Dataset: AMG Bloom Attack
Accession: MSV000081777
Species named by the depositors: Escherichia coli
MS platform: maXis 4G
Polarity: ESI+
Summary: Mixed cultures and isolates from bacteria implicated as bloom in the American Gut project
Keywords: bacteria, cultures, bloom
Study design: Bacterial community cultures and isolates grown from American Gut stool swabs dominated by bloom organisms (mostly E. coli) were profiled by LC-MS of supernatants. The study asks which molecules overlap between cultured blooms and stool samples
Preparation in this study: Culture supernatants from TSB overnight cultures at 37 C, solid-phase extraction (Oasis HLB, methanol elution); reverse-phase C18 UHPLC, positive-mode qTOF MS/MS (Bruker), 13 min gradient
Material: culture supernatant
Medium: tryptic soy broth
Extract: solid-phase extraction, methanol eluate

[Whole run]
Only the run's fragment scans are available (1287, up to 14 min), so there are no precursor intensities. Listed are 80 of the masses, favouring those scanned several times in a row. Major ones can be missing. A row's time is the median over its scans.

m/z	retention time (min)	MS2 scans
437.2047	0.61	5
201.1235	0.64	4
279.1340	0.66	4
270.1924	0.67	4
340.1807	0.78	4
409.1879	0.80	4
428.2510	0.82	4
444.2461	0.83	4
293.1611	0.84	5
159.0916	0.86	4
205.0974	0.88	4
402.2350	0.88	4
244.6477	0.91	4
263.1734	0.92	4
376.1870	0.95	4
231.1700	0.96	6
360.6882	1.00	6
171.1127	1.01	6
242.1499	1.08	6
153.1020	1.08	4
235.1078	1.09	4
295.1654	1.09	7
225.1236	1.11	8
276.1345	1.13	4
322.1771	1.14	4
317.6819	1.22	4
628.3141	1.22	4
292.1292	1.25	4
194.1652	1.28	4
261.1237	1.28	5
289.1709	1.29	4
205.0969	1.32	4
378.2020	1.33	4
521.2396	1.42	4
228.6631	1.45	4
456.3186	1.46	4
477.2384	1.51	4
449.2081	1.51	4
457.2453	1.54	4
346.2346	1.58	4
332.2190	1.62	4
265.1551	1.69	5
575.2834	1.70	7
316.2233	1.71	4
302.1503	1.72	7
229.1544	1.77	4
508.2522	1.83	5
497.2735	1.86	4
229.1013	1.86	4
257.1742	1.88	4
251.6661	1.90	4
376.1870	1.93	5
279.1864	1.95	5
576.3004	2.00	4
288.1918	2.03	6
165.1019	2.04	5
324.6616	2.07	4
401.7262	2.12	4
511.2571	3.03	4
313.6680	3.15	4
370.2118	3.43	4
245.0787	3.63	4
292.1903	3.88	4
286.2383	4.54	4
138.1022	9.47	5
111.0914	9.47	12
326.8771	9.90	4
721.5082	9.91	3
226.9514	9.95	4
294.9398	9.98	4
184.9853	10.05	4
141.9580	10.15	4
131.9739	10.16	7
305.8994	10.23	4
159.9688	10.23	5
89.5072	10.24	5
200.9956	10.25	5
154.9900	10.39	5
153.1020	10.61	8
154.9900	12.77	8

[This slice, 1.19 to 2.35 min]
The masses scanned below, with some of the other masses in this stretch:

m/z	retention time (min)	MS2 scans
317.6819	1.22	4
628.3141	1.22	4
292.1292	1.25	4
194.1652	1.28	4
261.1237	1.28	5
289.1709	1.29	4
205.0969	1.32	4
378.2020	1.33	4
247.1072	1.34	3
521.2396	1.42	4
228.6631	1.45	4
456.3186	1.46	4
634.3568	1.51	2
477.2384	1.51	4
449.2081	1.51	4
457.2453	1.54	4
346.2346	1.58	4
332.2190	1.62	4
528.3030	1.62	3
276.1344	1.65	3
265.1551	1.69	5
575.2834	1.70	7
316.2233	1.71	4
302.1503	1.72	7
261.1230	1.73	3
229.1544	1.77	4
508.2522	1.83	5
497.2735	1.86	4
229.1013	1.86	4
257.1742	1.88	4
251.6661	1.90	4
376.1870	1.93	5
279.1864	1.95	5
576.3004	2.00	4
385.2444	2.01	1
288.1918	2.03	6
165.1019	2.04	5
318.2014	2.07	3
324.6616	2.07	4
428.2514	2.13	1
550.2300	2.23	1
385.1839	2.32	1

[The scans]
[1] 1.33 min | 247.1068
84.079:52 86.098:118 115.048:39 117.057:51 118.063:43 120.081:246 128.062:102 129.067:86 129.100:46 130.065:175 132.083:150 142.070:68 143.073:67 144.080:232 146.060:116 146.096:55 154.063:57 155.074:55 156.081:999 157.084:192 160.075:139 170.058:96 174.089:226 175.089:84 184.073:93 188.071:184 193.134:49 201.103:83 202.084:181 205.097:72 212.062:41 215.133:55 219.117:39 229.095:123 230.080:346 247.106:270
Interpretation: C13H15N2O3+; most likely C13H14N2O3 as [M+H]+. No structure assigned. (p = 0.91).
Ranked candidates for C13H14N2O3 [M+H]+:
0.43 O=C(O)C1Cc2c([nH]c3ccccc23)C(CO)N1
0.04 2-amino-5-(1H-indol-3-yl)-4-oxopentanoic acid, NC(CC(=O)Cc1c[nH]c2ccccc12)C(=O)O
0.53 other
Assigned peaks:
247.106 C13H15N2O3+ precursor
230.080 C13H12NO3+
229.095 C13H13N2O2+
205.097 C11H13N2O2+
202.084 C12H12NO2+
201.103 C12H13N2O+
188.071 C11H10NO2+
174.089 C11H12NO+
170.058 C11H8NO+
160.075 C10H10NO+
156.081 C11H10N+
154.063 C11H8N+
146.096 C10H12N+
146.060 C9H8NO+
144.080 C10H10N+
130.065 C9H8N+
129.067 C5H9N2O2+
120.081 C8H10N+
118.063 C8H8N+
84.079 C5H10N+

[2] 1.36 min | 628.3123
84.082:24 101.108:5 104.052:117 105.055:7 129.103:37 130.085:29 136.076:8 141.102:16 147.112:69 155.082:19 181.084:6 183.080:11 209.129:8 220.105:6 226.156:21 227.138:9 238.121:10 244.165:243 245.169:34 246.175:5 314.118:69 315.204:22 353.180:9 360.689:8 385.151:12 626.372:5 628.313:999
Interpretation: C27H46N7O8S+; most likely C27H45N7O8S as [M+H]+. No structure assigned. (p = 0.97).
Ranked candidates for C27H45N7O8S [M+H]+:
0.20 CSCCC(NC(=O)C(C)NC(=O)C1CCC(=O)N1)C(=O)NC(C)C(=O)N1CCCC1C(=O)NC(CCCCN)C(=O)O (in silico)
0.80 other
Assigned peaks:
628.313 C27H46N7O8S+ precursor
244.165 C11H22N3O3+
155.082 C7H11N2O2+
147.112 C6H15N2O2+
141.102 C7H13N2O+
130.085 C6H12NO2+
129.103 C6H13N2O+
104.052 C4H10NS+
84.082 C5H10N+

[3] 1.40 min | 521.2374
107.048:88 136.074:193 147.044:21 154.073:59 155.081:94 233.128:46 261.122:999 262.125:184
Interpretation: The ion is C28H33N4O6+. (p = 1.00).
Assigned peaks:
261.122 C14H17N2O3+
233.128 C13H17N2O2+
155.081 C7H11N2O2+
136.074 C8H10NO+
107.048 C7H7O+

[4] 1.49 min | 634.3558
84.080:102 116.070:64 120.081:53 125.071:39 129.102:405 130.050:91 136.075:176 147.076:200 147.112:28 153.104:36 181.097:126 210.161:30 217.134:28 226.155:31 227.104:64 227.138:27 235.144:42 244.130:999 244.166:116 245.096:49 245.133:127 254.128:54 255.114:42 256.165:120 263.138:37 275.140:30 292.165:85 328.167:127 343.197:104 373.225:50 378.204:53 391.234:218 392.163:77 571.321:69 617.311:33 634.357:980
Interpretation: C30H48N7O8+; most likely C30H47N7O8 as [M+H]+. No structure assigned. (p = 0.99). Class: Carboxylic acids and derivatives.
Ranked candidates for C30H47N7O8 [M+H]+:
0.12 CC(C)C(NC(=O)C(CCCCN)NC(=O)C(N)Cc1ccc(O)cc1)C(=O)N1CCCC1C(=O)NC(CCC(N)=O)C(=O)O (in silico)
0.03 CC(C)C(NC(=O)C(Cc1ccc(O)cc1)NC(=O)C(N)CCCCN)C(=O)N1CCCC1C(=O)NC(CCC(N)=O)C(=O)O (in silico)
0.85 other
Assigned peaks:
634.357 C30H48N7O8+ precursor
571.321 C29H43N6O6+
343.197 C15H27N4O5+
292.165 C15H22N3O3+
256.165 C12H22N3O3+
254.128 C15H16N3O+
235.144 C13H19N2O2+
181.097 C9H13N2O2+
147.076 C5H11N2O3+
136.075 C8H10NO+
130.050 C5H8NO3+
129.102 C6H13N2O+
120.081 C8H10N+
116.070 C5H10NO2+
84.080 C5H10N+

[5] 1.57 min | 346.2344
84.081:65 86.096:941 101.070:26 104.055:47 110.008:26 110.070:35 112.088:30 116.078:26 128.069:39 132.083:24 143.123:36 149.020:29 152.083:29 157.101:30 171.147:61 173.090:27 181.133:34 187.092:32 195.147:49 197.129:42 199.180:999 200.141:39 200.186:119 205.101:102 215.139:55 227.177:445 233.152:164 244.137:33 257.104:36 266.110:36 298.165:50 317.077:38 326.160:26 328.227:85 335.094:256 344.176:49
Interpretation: C16H32N3O5+; most likely C16H31N3O5 as [M+H]+. No structure assigned. (p = 0.94).
Assigned peaks:
227.177 C12H23N2O2+
215.139 C10H19N2O3+
199.180 C11H23N2O+
197.129 C10H17N2O2+
195.147 C11H19N2O+
86.096 C5H12N+
84.081 C5H10N+

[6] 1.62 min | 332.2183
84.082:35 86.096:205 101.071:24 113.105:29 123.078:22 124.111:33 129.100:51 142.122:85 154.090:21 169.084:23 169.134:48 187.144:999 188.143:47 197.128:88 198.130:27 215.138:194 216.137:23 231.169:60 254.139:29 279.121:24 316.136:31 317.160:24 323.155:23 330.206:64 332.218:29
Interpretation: C15H30N3O5+; most likely C15H29N3O5 as [M+H]+. No structure assigned. (p = 0.93).
Ranked candidates for C15H29N3O5 [M+H]+:
0.16 Thr-Leu-Val, CC(C)CC(NC(=O)C(N)C(C)O)C(=O)NC(C(=O)O)C(C)C
0.11 Thr-Ile-Val, CCC(C)C(NC(=O)C(N)C(C)O)C(=O)NC(C(=O)O)C(C)C
0.73 other
Assigned peaks:
332.218 C15H30N3O5+ precursor
231.169 C11H23N2O3+
215.138 C10H19N2O3+
197.128 C10H17N2O2+
188.143 C13H18N+
187.144 C9H19N2O2+
169.134 C9H17N2O+
142.122 C8H16NO+
129.100 C6H13N2O+
86.096 C5H12N+

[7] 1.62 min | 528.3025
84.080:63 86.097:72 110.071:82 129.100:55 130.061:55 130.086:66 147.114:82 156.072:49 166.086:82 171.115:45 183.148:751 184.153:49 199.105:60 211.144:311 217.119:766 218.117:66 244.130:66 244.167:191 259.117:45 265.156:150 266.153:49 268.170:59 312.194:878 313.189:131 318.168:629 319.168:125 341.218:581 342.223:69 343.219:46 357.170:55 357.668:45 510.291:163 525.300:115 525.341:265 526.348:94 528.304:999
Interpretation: C24H42N5O8+; most likely C24H41N5O8 as [M+H]+. No structure assigned. (p = 0.98). Class: Polypeptides.
Assigned peaks:
528.304 C24H42N5O8+ precursor
510.291 C24H40N5O7+
357.170 C21H25O5+
313.189 C14H25N4O4+
268.170 C18H22NO+
266.153 C18H20NO+
218.117 C13H16NO2+
217.119 C9H17N2O4+
211.144 C11H19N2O2+
183.148 C10H19N2O+
171.115 C13H15+
166.086 C9H12NO2+
147.114 C6H15N2O2+
130.086 C6H12NO2+
130.061 C4H8N3O2+
110.071 C5H8N3+
86.097 C5H12N+
84.080 C5H10N+

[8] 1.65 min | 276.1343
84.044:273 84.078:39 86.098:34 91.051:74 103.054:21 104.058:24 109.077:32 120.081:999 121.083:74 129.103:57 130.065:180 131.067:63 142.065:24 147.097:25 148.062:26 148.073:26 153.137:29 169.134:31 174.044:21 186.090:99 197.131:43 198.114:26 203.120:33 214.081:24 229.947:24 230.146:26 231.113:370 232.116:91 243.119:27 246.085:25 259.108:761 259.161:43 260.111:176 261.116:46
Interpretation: The ion is C14H18N3O3+. (p = 1.00).
Assigned peaks:
259.108 C14H15N2O3+
231.113 C13H15N2O2+
186.090 C12H12NO+
130.065 C9H8N+
129.103 C6H13N2O+
120.081 C8H10N+
91.051 C2H7N2O2+
84.044 C4H6NO+

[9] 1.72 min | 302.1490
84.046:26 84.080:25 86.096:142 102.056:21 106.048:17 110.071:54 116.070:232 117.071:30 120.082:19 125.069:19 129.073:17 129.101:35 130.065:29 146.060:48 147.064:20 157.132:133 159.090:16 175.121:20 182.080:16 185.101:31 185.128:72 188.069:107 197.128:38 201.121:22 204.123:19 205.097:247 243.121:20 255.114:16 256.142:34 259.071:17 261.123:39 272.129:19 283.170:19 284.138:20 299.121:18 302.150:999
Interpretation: The ion is C16H20N3O3+. (p = 0.97).
Assigned peaks:
302.150 C16H20N3O3+ precursor
284.138 C16H18N3O2+
261.123 C14H17N2O3+
256.142 C15H18N3O+
255.114 C15H15N2O2+
205.097 C11H13N2O2+
197.128 C10H17N2O2+
188.069 C11H10NO2+
182.080 C9H12NO3+
175.121 C11H15N2+
159.090 C10H11N2+
146.060 C9H8NO+
130.065 C9H8N+
129.101 C6H13N2O+
125.069 C6H9N2O+
120.082 C8H10N+
116.070 C5H10NO2+
110.071 C5H8N3+
102.056 C4H8NO2+
86.096 C5H12N+
84.080 C5H10N+
84.046 C4H6NO+

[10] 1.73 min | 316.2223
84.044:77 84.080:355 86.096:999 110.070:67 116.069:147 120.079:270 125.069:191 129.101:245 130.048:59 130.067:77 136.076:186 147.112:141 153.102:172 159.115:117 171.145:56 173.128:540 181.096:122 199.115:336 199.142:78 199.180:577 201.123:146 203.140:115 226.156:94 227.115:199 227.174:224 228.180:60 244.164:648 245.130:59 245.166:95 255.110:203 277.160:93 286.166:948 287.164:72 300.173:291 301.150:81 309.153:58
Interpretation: C15H30N3O4+; most likely C15H29N3O4 as [M+H]+. No structure assigned. (p = 0.97).
Assigned peaks:
244.164 C11H22N3O3+
227.174 C12H23N2O2+
203.140 C9H19N2O3+
201.123 C9H17N2O3+
199.180 C11H23N2O+
199.142 C10H19N2O2+
173.128 C8H17N2O2+
159.115 C12H15+
153.102 C8H13N2O+
147.112 C6H15N2O2+
136.076 C8H10NO+
130.048 C5H8NO3+
129.101 C6H13N2O+
125.069 C6H9N2O+
120.079 C8H10N+
116.069 C5H10NO2+
110.070 C5H8N3+
86.096 C5H12N+
84.080 C5H10N+
84.044 C4H6NO+

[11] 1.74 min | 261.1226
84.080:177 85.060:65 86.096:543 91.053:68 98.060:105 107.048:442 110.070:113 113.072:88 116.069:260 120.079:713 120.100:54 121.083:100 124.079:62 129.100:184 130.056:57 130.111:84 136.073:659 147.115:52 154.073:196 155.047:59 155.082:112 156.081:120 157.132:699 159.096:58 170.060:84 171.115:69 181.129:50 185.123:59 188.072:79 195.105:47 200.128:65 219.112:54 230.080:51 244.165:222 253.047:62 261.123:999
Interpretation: The ion is C14H17N2O3+. Possibly formed in the source. (p = 1.00).
Assigned peaks:
261.123 C14H17N2O3+ precursor
230.080 C13H12NO3+
219.112 C12H15N2O2+
171.115 C13H15+
170.060 C11H8NO+
156.081 C11H10N+
155.082 C7H11N2O2+
155.047 C11H7O+
147.115 C11H15+
116.069 C5H10NO2+
113.072 C5H9N2O+
107.048 C7H7O+
98.060 C5H8NO+
91.053 C7H7+
86.096 C5H12N+
84.080 C5H10N+

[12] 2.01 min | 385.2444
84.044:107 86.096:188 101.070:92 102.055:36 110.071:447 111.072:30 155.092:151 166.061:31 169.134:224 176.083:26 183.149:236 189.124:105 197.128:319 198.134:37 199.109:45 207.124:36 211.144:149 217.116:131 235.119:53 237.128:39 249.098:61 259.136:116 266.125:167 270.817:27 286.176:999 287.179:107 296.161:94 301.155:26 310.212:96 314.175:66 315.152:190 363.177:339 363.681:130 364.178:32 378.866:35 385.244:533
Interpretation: C18H33N4O5+; most likely C18H32N4O5 as [M+H]+. No structure assigned. (p = 0.96). Class: Polypeptides.
Ranked candidates for C18H32N4O5 [M+H]+:
0.15 CC(C)CC(NC(=O)C1CCCN1C(=O)C(N)C(C)C)C(=O)NCC(=O)O (in silico)
0.04 CCC(C)C(NC(=O)C1CCCN1C(=O)C(N)C(C)C)C(=O)NCC(=O)O (in silico)
0.81 other
Assigned peaks:
385.244 C18H33N4O5+ precursor
310.212 C16H28N3O3+
296.161 C14H22N3O4+
286.176 C13H24N3O4+
217.116 C9H17N2O4+
211.144 C11H19N2O2+
199.109 C9H15N2O3+
197.128 C10H17N2O2+
189.124 C8H17N2O3+
183.149 C10H19N2O+
169.134 C9H17N2O+
155.092 C6H11N4O+
110.071 C5H8N3+
101.070 C4H9N2O+
86.096 C5H12N+
84.044 C4H6NO+

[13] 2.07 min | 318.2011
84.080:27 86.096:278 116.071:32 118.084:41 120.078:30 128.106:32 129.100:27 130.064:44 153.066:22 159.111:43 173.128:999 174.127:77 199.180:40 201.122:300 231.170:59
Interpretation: C14H28N3O5+; most likely C14H27N3O5 as [M+H]+. No structure assigned. (p = 0.99).
Ranked candidates for C14H27N3O5 [M+H]+:
0.19 Ser-Leu-Val, CC(C)CC(NC(=O)C(N)CO)C(=O)NC(C(=O)O)C(C)C
0.11 Ser-Ile-Val, CCC(C)C(NC(=O)C(N)CO)C(=O)NC(C(=O)O)C(C)C
0.70 other
Assigned peaks:
231.170 C11H23N2O3+
201.122 C9H17N2O3+
199.180 C11H23N2O+
174.127 C12H16N+
173.128 C8H17N2O2+
159.111 C7H15N2O2+
130.064 C9H8N+
86.096 C5H12N+

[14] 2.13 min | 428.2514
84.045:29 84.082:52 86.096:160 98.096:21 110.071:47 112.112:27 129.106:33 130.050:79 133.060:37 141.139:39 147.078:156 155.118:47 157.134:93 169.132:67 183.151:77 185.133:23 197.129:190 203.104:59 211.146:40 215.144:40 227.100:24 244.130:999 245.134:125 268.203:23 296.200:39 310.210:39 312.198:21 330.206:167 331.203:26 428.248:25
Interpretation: C19H34N5O6+; most likely C19H33N5O6 as [M+H]+. No structure assigned. (p = 0.97).
Ranked candidates for C19H33N5O6 [M+H]+:
0.08 CCC(C)C(NC(=O)C(C)N)C(=O)N1CCCC1C(=O)NC(CCC(N)=O)C(=O)O (in silico)
0.05 CC(C)CC(NC(=O)C(C)N)C(=O)N1CCCC1C(=O)NC(CCC(N)=O)C(=O)O (in silico)
0.87 other
Assigned peaks:
428.248 C19H34N5O6+ precursor
215.144 C15H19O+
211.146 C16H19+
203.104 C8H15N2O4+
197.129 C10H17N2O2+
183.151 C10H19N2O+
157.134 C8H17N2O+
155.118 C8H15N2O+
147.078 C5H11N2O3+
130.050 C5H8NO3+
110.071 C5H8N3+
86.096 C5H12N+
84.082 C5H10N+

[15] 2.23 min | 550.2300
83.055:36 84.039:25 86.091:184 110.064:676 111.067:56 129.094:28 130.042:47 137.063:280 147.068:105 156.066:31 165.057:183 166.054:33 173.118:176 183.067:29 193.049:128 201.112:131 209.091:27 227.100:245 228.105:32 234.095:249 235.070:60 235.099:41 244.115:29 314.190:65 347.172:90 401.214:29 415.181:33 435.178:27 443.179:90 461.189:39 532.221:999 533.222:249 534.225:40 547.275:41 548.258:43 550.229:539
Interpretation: Best formula C27H26F3N9O as [M+H]+; not identified further.
Assigned peaks:
550.229 C27H27F3N9O+ precursor
532.221 C27H25F3N9+
235.070 C12H7N6+
234.095 C8H11F3N5+
227.100 C11H13F2N2O+
173.118 C7H14FN4+
147.068 C4H8FN4O+
130.042 C4H5FN3O+

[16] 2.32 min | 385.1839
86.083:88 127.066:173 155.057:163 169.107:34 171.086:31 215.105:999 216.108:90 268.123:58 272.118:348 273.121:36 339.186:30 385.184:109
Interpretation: Formula candidates: C13H30N4O7P+ 0.12.

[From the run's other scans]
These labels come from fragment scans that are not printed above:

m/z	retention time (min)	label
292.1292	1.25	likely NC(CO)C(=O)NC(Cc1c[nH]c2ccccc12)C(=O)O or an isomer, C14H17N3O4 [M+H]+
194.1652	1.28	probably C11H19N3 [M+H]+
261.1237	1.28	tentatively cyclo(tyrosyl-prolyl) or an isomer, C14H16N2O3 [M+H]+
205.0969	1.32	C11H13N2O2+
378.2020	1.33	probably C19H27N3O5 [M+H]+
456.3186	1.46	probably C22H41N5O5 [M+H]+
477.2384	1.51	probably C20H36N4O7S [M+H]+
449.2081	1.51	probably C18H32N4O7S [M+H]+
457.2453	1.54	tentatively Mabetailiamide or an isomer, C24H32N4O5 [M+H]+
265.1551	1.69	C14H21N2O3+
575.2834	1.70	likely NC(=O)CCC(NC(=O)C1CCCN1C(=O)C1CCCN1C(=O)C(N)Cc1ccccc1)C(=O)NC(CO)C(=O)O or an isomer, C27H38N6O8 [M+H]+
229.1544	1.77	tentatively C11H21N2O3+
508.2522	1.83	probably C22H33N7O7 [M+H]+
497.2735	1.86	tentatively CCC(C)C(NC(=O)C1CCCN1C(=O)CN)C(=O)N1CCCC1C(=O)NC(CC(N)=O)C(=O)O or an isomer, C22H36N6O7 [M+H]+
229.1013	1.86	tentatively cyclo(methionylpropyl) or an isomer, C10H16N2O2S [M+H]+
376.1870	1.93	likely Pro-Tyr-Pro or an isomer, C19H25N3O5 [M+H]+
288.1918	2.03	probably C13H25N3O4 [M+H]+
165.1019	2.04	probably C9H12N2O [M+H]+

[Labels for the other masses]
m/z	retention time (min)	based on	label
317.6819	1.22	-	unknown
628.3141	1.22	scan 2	probably C27H45N7O8S [M+H]+
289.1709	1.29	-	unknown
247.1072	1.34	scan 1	probably C13H14N2O3 [M+H]+
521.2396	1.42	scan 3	C28H33N4O6+
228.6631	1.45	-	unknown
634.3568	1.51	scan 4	probably C30H47N7O8 [M+H]+
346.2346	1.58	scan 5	probably C16H31N3O5 [M+H]+
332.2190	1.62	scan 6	probably C15H29N3O5 [M+H]+
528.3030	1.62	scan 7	probably C24H41N5O8 [M+H]+
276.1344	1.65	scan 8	C14H18N3O3+
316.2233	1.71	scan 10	probably C15H29N3O4 [M+H]+
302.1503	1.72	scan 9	C16H20N3O3+
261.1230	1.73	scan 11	C14H17N2O3+
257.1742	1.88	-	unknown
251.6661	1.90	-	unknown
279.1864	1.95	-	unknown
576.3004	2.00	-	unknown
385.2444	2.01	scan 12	probably C18H32N4O5 [M+H]+
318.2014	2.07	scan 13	probably C14H27N3O5 [M+H]+
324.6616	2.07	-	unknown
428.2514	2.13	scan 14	probably C19H33N5O6 [M+H]+
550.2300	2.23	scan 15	probably C27H26F3N9O [M+H]+
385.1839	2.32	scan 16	unknown